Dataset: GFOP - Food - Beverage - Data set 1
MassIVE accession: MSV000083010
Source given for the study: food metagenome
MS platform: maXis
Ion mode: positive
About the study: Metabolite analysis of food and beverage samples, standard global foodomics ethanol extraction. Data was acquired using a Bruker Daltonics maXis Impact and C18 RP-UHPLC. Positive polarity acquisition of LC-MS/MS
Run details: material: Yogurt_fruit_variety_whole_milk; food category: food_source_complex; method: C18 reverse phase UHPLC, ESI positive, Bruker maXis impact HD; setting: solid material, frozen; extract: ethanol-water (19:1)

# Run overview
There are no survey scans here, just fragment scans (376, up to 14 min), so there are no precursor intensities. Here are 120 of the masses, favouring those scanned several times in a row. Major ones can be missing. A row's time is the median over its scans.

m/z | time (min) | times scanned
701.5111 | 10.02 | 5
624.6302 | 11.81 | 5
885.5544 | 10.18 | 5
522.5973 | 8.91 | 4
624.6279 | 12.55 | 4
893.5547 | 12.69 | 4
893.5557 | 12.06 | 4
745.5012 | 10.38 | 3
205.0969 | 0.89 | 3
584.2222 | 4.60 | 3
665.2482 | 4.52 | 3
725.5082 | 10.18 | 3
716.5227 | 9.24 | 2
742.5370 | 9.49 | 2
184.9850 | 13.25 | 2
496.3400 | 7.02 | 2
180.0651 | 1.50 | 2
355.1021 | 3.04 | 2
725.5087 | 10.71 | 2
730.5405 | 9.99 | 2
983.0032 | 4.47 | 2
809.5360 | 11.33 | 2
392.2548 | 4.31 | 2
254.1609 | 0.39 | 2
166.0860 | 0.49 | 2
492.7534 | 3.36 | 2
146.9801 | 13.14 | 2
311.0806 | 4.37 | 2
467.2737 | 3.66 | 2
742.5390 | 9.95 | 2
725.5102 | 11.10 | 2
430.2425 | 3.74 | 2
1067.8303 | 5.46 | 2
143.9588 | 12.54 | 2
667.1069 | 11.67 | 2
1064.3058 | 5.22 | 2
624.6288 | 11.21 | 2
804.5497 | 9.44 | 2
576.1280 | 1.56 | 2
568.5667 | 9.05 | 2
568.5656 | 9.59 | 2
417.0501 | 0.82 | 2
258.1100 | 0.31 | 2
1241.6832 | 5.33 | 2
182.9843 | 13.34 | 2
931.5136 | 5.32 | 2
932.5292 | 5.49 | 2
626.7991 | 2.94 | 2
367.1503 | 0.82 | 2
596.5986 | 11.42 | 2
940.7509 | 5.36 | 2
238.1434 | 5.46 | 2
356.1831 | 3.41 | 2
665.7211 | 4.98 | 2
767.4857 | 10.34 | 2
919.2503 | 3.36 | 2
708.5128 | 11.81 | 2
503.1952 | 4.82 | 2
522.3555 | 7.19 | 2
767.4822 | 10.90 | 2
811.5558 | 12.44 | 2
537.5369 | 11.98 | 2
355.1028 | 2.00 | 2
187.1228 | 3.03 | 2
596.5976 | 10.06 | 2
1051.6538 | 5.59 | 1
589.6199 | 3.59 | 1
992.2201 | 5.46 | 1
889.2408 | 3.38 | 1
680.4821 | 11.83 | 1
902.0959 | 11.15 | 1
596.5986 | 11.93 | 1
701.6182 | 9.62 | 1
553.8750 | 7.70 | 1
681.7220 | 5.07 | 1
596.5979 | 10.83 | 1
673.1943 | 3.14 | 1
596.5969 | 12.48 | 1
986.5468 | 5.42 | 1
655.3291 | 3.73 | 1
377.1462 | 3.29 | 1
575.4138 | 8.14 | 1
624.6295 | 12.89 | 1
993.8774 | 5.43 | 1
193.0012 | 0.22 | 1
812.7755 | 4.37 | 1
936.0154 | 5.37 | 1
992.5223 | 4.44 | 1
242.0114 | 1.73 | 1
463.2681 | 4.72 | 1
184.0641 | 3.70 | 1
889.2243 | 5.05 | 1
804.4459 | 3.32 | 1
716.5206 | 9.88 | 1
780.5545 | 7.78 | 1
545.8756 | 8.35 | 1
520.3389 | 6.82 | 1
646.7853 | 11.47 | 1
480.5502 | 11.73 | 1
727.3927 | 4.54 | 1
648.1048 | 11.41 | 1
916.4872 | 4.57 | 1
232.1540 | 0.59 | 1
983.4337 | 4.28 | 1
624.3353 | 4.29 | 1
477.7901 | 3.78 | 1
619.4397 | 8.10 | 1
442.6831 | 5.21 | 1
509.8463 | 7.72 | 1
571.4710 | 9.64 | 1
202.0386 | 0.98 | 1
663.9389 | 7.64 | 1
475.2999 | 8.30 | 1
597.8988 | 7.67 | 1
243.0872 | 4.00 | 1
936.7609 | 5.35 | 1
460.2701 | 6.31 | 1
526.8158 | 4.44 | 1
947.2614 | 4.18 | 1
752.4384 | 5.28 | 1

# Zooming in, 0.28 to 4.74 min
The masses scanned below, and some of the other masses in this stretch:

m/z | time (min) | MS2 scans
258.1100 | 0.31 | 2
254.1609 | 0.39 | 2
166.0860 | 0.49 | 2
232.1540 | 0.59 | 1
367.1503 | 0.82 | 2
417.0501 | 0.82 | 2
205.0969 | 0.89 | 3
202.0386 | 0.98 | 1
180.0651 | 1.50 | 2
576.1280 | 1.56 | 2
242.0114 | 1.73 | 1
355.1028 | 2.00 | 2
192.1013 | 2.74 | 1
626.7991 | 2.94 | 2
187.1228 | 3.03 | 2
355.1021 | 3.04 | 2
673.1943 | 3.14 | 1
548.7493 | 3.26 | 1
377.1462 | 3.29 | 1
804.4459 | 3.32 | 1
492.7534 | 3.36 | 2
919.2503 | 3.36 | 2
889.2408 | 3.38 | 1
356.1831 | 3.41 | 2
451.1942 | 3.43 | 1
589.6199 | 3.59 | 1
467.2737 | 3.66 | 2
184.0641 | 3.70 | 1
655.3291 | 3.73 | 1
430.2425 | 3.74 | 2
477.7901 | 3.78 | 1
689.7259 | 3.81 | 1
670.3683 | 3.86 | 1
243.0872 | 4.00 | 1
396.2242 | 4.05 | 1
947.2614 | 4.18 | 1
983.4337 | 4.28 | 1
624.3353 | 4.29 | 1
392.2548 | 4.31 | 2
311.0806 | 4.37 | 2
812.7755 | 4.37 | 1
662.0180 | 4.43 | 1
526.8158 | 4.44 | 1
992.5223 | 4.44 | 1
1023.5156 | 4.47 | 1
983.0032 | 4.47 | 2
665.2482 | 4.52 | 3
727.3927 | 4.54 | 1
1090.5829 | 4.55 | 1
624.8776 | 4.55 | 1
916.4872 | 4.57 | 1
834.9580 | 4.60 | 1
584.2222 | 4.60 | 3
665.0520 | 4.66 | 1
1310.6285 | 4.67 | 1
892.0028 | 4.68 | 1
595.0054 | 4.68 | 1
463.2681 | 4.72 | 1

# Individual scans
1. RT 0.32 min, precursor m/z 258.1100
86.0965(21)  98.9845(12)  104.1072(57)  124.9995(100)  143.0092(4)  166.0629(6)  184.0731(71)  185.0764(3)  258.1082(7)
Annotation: Putatively Glycero-3-phosphocholine (C8H20NO6P, [M+H]+): C[N+](C)(C)CCOP(=O)([O-])OCC(O)CO. Compound class: Lipids and lipid-like molecules / Glycerophospholipids.
Assigned peaks: 258.1082 C8H21NO6P+ precursor | 184.0731 C5H15NO4P+ phosphocholine head group | 166.0629 C5H13NO3P+ from *P(=O)([O-])OCC[N+](C)(C)C | 124.9995 C2H6O4P+ | 104.1072 C5H14NO+ choline | 98.9845 H4O4P+ | 86.0965 C5H12N+

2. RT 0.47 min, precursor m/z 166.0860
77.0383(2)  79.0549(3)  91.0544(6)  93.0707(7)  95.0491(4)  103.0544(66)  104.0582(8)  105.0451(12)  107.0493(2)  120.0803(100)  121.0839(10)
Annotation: Neutral formula C9H11NO2 ([M+H]+); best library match Phenylalanine, SMILES NC(Cc1ccccc1)C(=O)O. Class: Carboxylic acids and derivatives.
Assigned peaks: 120.0803 C8H10N+ phenylalanine immonium | 103.0544 C8H7+ (CH5NO2 lost) | 95.0491 C6H7O+ (C3H5NO lost) | 91.0544 C7H7+ benzyl/tropylium | 79.0549 C6H7+ from *c1ccccc1

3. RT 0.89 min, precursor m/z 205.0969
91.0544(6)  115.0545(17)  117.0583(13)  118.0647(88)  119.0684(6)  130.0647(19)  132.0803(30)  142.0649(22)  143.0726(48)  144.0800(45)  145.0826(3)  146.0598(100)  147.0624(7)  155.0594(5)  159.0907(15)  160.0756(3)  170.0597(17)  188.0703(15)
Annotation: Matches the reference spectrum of Tryptophan. Formula C11H12N2O2, ion [M+H]+, structure NC(Cc1c[nH]c2ccccc12)C(=O)O. Class: Indoles and derivatives.
Assigned peaks: 188.0703 C11H10NO2+ (NH3 lost) | 170.0597 C11H8NO+ (H2O + NH3 lost) | 159.0907 C10H11N2+ tryptophan immonium | 146.0598 C9H8NO+ (C2H5NO lost) | 144.0800 C10H10N+ (CH3NO2 lost) | 143.0726 C10H9N+• | 142.0649 C10H8N+ (CH5NO2 lost) | 132.0803 C9H10N+ from *Cc1c[nH]c2ccccc12 | 130.0647 C9H8N+ indolylmethyl (quinolinium) | 118.0647 C8H8N+ from *c1c[nH]c2ccccc12 | 115.0545 C9H7+ (C2H6N2O2 lost) | 91.0544 C7H7+

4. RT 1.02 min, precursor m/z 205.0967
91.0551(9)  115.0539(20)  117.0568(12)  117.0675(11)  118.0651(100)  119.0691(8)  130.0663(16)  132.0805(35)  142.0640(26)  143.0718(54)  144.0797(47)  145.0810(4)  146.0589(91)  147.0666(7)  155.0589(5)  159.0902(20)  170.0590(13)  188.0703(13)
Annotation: Putatively Tryptophan (C11H12N2O2, [M+H]+): NC(Cc1c[nH]c2ccccc12)C(=O)O.
Assigned peaks: 188.0703 C11H10NO2+ (NH3 lost) | 170.0590 C11H8NO+ (H2O + NH3 lost) | 159.0902 C10H11N2+ tryptophan immonium | 146.0589 C9H8NO+ (C2H5NO lost) | 144.0797 C10H10N+ (CH3NO2 lost) | 143.0718 C10H9N+• | 142.0640 C10H8N+ (CH5NO2 lost) | 132.0805 C9H10N+ from *Cc1c[nH]c2ccccc12 | 118.0651 C8H8N+ from *c1c[nH]c2ccccc12 | 117.0568 C8H7N+• | 115.0539 C9H7+ (C2H6N2O2 lost)

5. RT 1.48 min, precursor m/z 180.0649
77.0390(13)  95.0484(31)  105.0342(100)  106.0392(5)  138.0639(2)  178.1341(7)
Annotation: Composition C9H10NO3+; not identified further. Likely class: Benzene and substituted derivatives.
Assigned peaks: 105.0342 C7H5O+ (C2H5NO2 lost) | 95.0484 C6H7O+ (C3H3NO2 lost) | 77.0390 C6H5+

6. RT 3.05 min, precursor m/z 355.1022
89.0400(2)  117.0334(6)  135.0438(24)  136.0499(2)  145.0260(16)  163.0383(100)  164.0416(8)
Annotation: Chlorogenic Acid, C16H18O9, [M+H]+, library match (level 2). SMILES O=C(C=Cc1ccc(O)c(O)c1)OC1CC(O)(C(=O)O)CC(O)C1O Could also be Cryptochlorogenic acid (O=C(C=Cc1ccc(O)c(O)c1)OC1C(O)CC(O)(C(=O)O)CC1O).
Assigned peaks: 163.0383 C9H7O3+ | 135.0438 C8H7O2+ | 117.0334 C8H5O+

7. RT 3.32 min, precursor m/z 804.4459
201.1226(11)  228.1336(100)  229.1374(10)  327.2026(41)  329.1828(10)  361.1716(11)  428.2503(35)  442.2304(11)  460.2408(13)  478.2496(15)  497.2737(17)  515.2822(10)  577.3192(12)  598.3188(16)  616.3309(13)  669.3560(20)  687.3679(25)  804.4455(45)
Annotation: Likely formula C34H61N9O13 ([M+H]+, ion C34H62N9O13+).
Assigned peaks: 804.4455 C34H62N9O13+ precursor | 228.1336 C10H18N3O3+ | 201.1226 C9H17N2O3+
Candidates for C34H61N9O13 [M+H]+, with the chance of each: CC(NC(=O)C(NC(=O)C(CO)NC(=O)C(NC(=O)C(NC(=O)C(CCC(N)=O)NC(=O)C(N)C(C)C)C(C)C)C(C)O)C(C)O)C(=O)NC(C(=O)O)C(C)C (in silico) (0.13) | something else (0.87)

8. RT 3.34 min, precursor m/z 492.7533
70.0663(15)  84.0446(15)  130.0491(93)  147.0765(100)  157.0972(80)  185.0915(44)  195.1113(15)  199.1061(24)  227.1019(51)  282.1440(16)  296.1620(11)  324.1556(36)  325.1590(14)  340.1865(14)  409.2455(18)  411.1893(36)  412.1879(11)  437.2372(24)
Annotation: By mass alone: 130.0491 C5H8NO3+, 84.0446 C4H6NO+. No formula scored well. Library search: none.

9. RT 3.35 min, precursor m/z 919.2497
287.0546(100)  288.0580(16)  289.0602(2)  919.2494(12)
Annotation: [M]+ of C42H47O23; a weak lead is COc1cc(C=CC(=O)OCC2OC(Oc3cc4c(OC5OC(CO)C(O)C(O)C5O)cc(O)cc4[o+]c3-c3ccc(O)c(O)c3)C(OC3OCC(O)C(O)C3O)C(O)C2O)ccc1O or something close to it. Likely class: Flavonoids.
Assigned peaks: 919.2494 C42H47O23+ precursor | 287.0546 C15H11O6+
Candidates for C42H47O23 [M]+, with the chance of each: COc1cc(C=CC(=O)OCC2OC(Oc3cc4c(OC5OC(CO)C(O)C(O)C5O)cc(O)cc4[o+]c3-c3ccc(O)c(O)c3)C(OC3OCC(O)C(O)C3O)C(O)C2O)ccc1O (0.14) | COc1cc(C=CC(=O)OCC2OC(OCC3OC(Oc4cc5c(O)cc(O)cc5[o+]c4-c4ccc(O)c(O)c4)C(OCC4OC(O)C(O)C4O)C(O)C3O)C(O)C(O)C2O)ccc1O (0.08) | Cyanidin 3-xylosyl(feruloylglucosyl)galactoside, COc1cc(C=CC(=O)OCC2OC(OCC3OC(Oc4cc5c(O)cc(O)cc5[o+]c4-c4ccc(O)c(O)c4)C(OC4OCC(O)C(O)C4O)C(O)C3O)C(O)C(O)C2O)ccc1O (0.07) | something else (0.71)

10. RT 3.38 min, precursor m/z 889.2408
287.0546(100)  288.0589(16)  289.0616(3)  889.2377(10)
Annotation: Likely formula C41H45O22 ([M]+, ion C41H45O22+). Likely class: Flavonoids.
Assigned peaks: 889.2377 C41H45O22+ precursor | 287.0546 C15H11O6+
Candidates for C41H45O22 [M]+, with the chance of each: Cyanidin 3-[6-(6-p-coumarylglucosyl)-2-xylosylgalactoside], O=C(C=Cc1ccc(O)cc1)OCC1OC(OCC2OC(Oc3cc4c(O)cc(O)cc4[o+]c3-c3ccc(O)c(O)c3)C(OC3OCC(O)C(O)C3O)C(O)C2O)C(O)C(O)C1O (0.10) | O=C(C=Cc1ccc(O)cc1)OCC1OC(OCC2OC(Oc3cc4c(O)cc(O)cc4[o+]c3-c3ccc(O)c(O)c3)C(OCC3OC(O)C(O)C3O)C(O)C2O)C(O)C(O)C1O (0.05) | O=C(C=Cc1ccc(O)cc1)OCC1OC(Oc2cc3c(OC4OC(CO)C(O)C(O)C4O)cc(O)cc3[o+]c2-c2ccc(O)c(O)c2)C(OC2OCC(O)C(O)C2O)C(O)C1O (0.03) | something else (0.82)

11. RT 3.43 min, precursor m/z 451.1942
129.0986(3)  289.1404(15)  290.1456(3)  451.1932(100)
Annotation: Tentative composition C21H32NaO9+.
Assigned peaks: 451.1932 C21H32NaO9+ precursor | 289.1404 C15H22NaO4+

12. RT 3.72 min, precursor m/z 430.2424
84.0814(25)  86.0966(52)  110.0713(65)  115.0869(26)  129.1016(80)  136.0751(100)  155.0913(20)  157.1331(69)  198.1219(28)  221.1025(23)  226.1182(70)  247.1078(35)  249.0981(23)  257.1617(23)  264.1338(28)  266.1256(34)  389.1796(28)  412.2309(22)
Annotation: Tentative composition C21H36NO8+. This scan alone may not settle the call.

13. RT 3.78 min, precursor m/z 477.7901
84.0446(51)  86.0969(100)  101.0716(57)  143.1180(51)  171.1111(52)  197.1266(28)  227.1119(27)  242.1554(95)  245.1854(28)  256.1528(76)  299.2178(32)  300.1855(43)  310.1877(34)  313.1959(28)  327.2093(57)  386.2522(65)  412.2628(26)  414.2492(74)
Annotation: By mass alone: 143.1180 C7H15N2O+, 101.0716 C4H9N2O+, 86.0969 C5H12N+, 84.0446 C4H6NO+. No formula scored well. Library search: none.

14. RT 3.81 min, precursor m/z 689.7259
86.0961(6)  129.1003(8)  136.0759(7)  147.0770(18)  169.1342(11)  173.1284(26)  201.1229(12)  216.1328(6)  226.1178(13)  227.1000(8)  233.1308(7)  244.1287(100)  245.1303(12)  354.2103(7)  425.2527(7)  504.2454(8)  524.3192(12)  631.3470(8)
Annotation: By mass alone: 136.0759 C8H10NO+, 86.0961 C5H12N+. No formula scored well. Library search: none.

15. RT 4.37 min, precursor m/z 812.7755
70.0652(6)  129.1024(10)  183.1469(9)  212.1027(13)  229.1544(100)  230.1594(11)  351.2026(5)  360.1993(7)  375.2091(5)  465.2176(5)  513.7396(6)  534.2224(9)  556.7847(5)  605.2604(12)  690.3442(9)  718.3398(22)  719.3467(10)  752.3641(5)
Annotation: By mass alone: 129.1024 C6H13N2O+, 70.0652 C4H8N+. No formula scored well. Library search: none.

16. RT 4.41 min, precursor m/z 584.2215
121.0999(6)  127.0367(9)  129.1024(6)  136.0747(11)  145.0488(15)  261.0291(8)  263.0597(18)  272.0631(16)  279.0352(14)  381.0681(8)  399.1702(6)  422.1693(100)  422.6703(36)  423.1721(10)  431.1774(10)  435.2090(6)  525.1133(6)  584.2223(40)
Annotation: Losses from the precursor: C6H10O5 to 422.1693. By mass alone: 129.1024 C6H13N2O+. No formula scored well. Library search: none.

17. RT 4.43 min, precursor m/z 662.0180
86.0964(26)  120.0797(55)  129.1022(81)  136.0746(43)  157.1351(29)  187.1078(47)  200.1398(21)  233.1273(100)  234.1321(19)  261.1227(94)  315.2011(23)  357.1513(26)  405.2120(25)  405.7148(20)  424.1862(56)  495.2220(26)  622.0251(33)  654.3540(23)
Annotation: By mass alone: 129.1022 C6H13N2O+, 120.0797 C8H10N+, 86.0964 C5H12N+. No formula scored well. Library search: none.

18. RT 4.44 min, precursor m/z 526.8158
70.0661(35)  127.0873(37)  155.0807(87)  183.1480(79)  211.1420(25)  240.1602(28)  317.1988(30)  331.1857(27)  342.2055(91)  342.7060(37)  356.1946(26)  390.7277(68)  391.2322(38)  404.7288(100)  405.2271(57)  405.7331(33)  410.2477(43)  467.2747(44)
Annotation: By mass alone: 127.0873 C6H11N2O+. No formula scored well. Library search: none.

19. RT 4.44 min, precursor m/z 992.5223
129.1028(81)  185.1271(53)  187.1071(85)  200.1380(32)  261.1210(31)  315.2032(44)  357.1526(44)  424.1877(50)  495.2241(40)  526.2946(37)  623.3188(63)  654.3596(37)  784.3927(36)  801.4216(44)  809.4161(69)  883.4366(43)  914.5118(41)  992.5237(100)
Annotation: By mass alone: 129.1028 C6H13N2O+. No formula scored well. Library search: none.

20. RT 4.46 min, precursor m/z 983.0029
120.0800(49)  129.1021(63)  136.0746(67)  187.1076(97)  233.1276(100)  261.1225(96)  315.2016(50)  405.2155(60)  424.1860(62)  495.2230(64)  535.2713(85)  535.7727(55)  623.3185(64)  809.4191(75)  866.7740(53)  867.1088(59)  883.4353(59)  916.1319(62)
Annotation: By mass alone: 120.0800 C8H10N+. No formula scored well. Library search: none.

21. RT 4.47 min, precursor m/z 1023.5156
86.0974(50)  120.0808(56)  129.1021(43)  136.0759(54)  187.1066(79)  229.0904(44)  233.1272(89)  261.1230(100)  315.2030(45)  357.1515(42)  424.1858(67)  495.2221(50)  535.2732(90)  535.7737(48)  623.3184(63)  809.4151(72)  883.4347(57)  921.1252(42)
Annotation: By mass alone: 136.0759 C8H10NO+, 120.0808 C8H10N+. No formula scored well. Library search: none.

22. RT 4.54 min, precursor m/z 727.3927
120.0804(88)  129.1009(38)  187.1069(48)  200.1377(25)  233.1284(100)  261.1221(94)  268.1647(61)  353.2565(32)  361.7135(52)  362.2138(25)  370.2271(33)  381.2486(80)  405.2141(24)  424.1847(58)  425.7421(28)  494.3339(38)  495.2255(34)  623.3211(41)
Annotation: By mass alone: 120.0804 C8H10N+. No formula scored well. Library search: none.

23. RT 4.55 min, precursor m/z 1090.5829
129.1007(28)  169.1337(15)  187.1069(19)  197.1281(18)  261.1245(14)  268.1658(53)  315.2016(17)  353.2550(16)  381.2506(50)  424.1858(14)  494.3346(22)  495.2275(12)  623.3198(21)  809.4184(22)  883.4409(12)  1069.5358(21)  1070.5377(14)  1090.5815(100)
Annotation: Tentative composition C53H88NO22+. This ion alone may not settle the call.
Assigned peaks: 1090.5815 C53H88NO22+ precursor | 883.4409 C40H69NO20+• | 809.4184 C38H65O18+ | 494.3346 C32H46O4+• | 424.1858 C25H28O6+• | 381.2506 C21H35NO5+• | 353.2550 C20H35NO4+• | 268.1658 C15H24O4+•

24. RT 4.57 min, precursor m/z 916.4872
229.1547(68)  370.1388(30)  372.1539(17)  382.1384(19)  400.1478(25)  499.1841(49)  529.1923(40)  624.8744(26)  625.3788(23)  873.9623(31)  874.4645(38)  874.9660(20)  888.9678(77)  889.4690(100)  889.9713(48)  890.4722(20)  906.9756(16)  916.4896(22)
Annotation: Tentative composition C45H74NO18+. This scan alone may not settle the call.

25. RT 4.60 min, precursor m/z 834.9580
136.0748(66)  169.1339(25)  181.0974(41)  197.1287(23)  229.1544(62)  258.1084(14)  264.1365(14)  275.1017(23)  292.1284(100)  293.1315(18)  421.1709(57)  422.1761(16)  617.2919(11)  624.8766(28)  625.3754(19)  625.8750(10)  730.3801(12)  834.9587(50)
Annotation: By mass alone: 169.1339 C9H17N2O+. No formula scored well. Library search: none.

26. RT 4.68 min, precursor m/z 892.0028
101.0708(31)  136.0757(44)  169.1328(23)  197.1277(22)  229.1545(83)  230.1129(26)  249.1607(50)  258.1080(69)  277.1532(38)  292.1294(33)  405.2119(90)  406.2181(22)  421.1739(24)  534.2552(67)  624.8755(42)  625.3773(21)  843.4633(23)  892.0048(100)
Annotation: By mass alone: 136.0757 C8H10NO+, 101.0708 C4H9N2O+. No formula scored well. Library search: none.

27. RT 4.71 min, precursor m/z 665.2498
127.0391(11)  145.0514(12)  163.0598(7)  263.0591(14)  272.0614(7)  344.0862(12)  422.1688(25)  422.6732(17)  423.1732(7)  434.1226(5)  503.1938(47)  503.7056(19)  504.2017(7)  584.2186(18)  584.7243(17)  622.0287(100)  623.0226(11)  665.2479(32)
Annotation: Losses from the precursor: C6H10O5 to 503.1938. By mass alone: 127.0391 C6H7O3+. No formula scored well. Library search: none.

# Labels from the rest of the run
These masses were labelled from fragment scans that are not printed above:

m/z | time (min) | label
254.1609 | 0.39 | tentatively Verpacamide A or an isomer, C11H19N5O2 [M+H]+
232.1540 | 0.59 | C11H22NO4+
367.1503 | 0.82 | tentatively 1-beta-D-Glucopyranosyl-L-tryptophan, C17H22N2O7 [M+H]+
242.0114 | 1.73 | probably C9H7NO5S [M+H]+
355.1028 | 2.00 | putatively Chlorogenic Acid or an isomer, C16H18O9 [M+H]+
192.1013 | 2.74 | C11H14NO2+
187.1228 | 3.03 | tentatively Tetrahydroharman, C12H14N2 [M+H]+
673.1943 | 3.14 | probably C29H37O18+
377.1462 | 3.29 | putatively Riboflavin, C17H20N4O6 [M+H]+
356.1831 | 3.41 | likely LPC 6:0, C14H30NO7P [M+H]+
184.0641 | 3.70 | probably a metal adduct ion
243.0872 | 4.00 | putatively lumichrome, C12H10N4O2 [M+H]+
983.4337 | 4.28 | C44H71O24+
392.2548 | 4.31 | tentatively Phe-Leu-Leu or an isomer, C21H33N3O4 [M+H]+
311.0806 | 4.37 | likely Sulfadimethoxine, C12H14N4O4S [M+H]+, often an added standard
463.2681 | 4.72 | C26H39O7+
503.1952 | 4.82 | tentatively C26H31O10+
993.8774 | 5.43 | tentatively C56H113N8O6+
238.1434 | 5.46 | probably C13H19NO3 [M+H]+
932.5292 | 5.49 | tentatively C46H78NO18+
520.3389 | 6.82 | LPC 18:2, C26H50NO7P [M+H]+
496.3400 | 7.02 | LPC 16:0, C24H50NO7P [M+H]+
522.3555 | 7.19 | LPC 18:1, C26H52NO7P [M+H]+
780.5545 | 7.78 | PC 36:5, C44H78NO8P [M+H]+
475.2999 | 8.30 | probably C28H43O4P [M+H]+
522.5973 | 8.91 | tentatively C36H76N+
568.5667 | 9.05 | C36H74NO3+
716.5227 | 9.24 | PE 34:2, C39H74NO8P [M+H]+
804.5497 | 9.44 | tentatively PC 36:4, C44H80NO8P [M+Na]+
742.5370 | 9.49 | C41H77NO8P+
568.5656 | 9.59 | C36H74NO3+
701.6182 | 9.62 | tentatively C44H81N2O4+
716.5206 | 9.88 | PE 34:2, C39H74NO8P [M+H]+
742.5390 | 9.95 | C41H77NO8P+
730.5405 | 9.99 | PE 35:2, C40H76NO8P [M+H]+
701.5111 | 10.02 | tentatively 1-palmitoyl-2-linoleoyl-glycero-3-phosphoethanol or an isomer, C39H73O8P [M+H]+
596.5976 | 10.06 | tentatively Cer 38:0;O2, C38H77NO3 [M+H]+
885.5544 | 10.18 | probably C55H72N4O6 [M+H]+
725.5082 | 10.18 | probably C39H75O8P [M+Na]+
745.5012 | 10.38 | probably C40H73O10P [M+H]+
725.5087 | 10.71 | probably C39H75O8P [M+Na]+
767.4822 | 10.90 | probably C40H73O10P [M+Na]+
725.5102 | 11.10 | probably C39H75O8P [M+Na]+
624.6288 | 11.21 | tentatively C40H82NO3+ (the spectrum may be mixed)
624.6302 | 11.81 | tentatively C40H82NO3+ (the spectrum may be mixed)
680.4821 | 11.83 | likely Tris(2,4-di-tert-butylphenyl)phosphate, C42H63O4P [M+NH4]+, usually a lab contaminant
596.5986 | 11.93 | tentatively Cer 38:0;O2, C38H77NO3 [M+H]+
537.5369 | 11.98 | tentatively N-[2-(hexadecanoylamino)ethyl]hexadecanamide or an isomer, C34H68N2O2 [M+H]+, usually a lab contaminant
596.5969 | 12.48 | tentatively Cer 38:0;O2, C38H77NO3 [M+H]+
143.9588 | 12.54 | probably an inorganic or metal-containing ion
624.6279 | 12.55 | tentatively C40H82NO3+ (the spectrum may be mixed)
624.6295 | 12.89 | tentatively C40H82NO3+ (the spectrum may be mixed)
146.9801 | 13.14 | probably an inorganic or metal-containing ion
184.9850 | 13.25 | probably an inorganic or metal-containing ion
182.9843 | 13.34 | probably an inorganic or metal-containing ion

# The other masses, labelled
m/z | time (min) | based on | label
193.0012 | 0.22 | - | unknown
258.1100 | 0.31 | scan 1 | putatively Glycero-3-phosphocholine, C8H20NO6P [M+H]+
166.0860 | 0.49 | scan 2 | putatively Phenylalanine, C9H11NO2 [M+H]+
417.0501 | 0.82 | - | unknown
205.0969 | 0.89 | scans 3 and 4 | putatively Tryptophan, C11H12N2O2 [M+H]+
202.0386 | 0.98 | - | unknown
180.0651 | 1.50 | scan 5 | C9H10NO3+
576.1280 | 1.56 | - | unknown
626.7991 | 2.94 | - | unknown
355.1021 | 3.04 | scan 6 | putatively Chlorogenic Acid or an isomer, C16H18O9 [M+H]+
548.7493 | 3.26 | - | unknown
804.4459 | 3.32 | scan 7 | probably C34H61N9O13 [M+H]+
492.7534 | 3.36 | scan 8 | unknown
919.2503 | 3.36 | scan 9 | tentatively COc1cc(C=CC(=O)OCC2OC(Oc3cc4c(OC5OC(CO)C(O)C(O)C5O)cc(O)cc4[o+]c3-c3ccc(O)c(O)c3)C(OC3OCC(O)C(O)C3O)C(O)C2O)ccc1O or an isomer, C42H47O23 [M]+
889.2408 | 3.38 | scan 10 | probably C41H45O22 [M]+
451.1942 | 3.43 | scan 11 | tentatively C21H32NaO9+
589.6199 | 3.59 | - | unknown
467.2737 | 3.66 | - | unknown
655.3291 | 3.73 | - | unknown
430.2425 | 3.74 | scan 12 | tentatively C21H36NO8+
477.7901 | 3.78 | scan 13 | unknown
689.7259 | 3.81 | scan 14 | unknown
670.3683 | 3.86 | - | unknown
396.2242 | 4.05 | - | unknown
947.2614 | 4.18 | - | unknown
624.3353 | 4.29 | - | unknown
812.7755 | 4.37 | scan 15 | unknown
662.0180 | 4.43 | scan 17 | unknown
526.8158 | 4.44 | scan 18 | unknown
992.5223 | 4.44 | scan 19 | unknown
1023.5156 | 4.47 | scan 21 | unknown
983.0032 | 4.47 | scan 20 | unknown
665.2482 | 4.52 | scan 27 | unknown
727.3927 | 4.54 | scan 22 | unknown
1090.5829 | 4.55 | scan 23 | tentatively C53H88NO22+
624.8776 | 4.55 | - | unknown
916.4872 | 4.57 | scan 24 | tentatively C45H74NO18+
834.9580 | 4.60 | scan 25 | unknown
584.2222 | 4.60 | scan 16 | unknown
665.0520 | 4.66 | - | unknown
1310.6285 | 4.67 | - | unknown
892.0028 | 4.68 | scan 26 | unknown
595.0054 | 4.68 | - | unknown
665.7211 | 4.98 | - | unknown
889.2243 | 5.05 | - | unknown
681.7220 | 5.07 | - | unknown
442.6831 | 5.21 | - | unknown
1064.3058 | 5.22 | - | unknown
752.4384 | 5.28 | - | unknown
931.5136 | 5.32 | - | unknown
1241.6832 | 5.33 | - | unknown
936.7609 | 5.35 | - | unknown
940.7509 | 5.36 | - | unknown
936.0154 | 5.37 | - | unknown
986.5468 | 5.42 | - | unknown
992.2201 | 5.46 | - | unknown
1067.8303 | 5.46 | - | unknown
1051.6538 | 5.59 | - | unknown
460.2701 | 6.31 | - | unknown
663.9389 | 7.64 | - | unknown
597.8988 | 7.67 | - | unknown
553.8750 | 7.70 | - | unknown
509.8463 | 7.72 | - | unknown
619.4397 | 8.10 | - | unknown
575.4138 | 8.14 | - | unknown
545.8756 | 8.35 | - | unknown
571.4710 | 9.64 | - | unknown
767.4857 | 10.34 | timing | probably [M+Na]+ of the molecule that gives 745.5012 (C40H73O10P)
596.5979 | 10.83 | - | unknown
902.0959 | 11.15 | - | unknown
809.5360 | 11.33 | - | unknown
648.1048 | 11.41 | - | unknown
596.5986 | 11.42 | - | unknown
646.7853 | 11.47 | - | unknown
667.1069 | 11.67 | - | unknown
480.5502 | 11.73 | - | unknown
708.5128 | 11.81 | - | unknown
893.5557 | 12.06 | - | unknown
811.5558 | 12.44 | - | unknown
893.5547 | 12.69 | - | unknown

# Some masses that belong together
- At 10.38 min, 2 masses probably come from one molecule, C40H73O10P: 745.5012 [M+H]+ and 767.4857 [M+Na]+.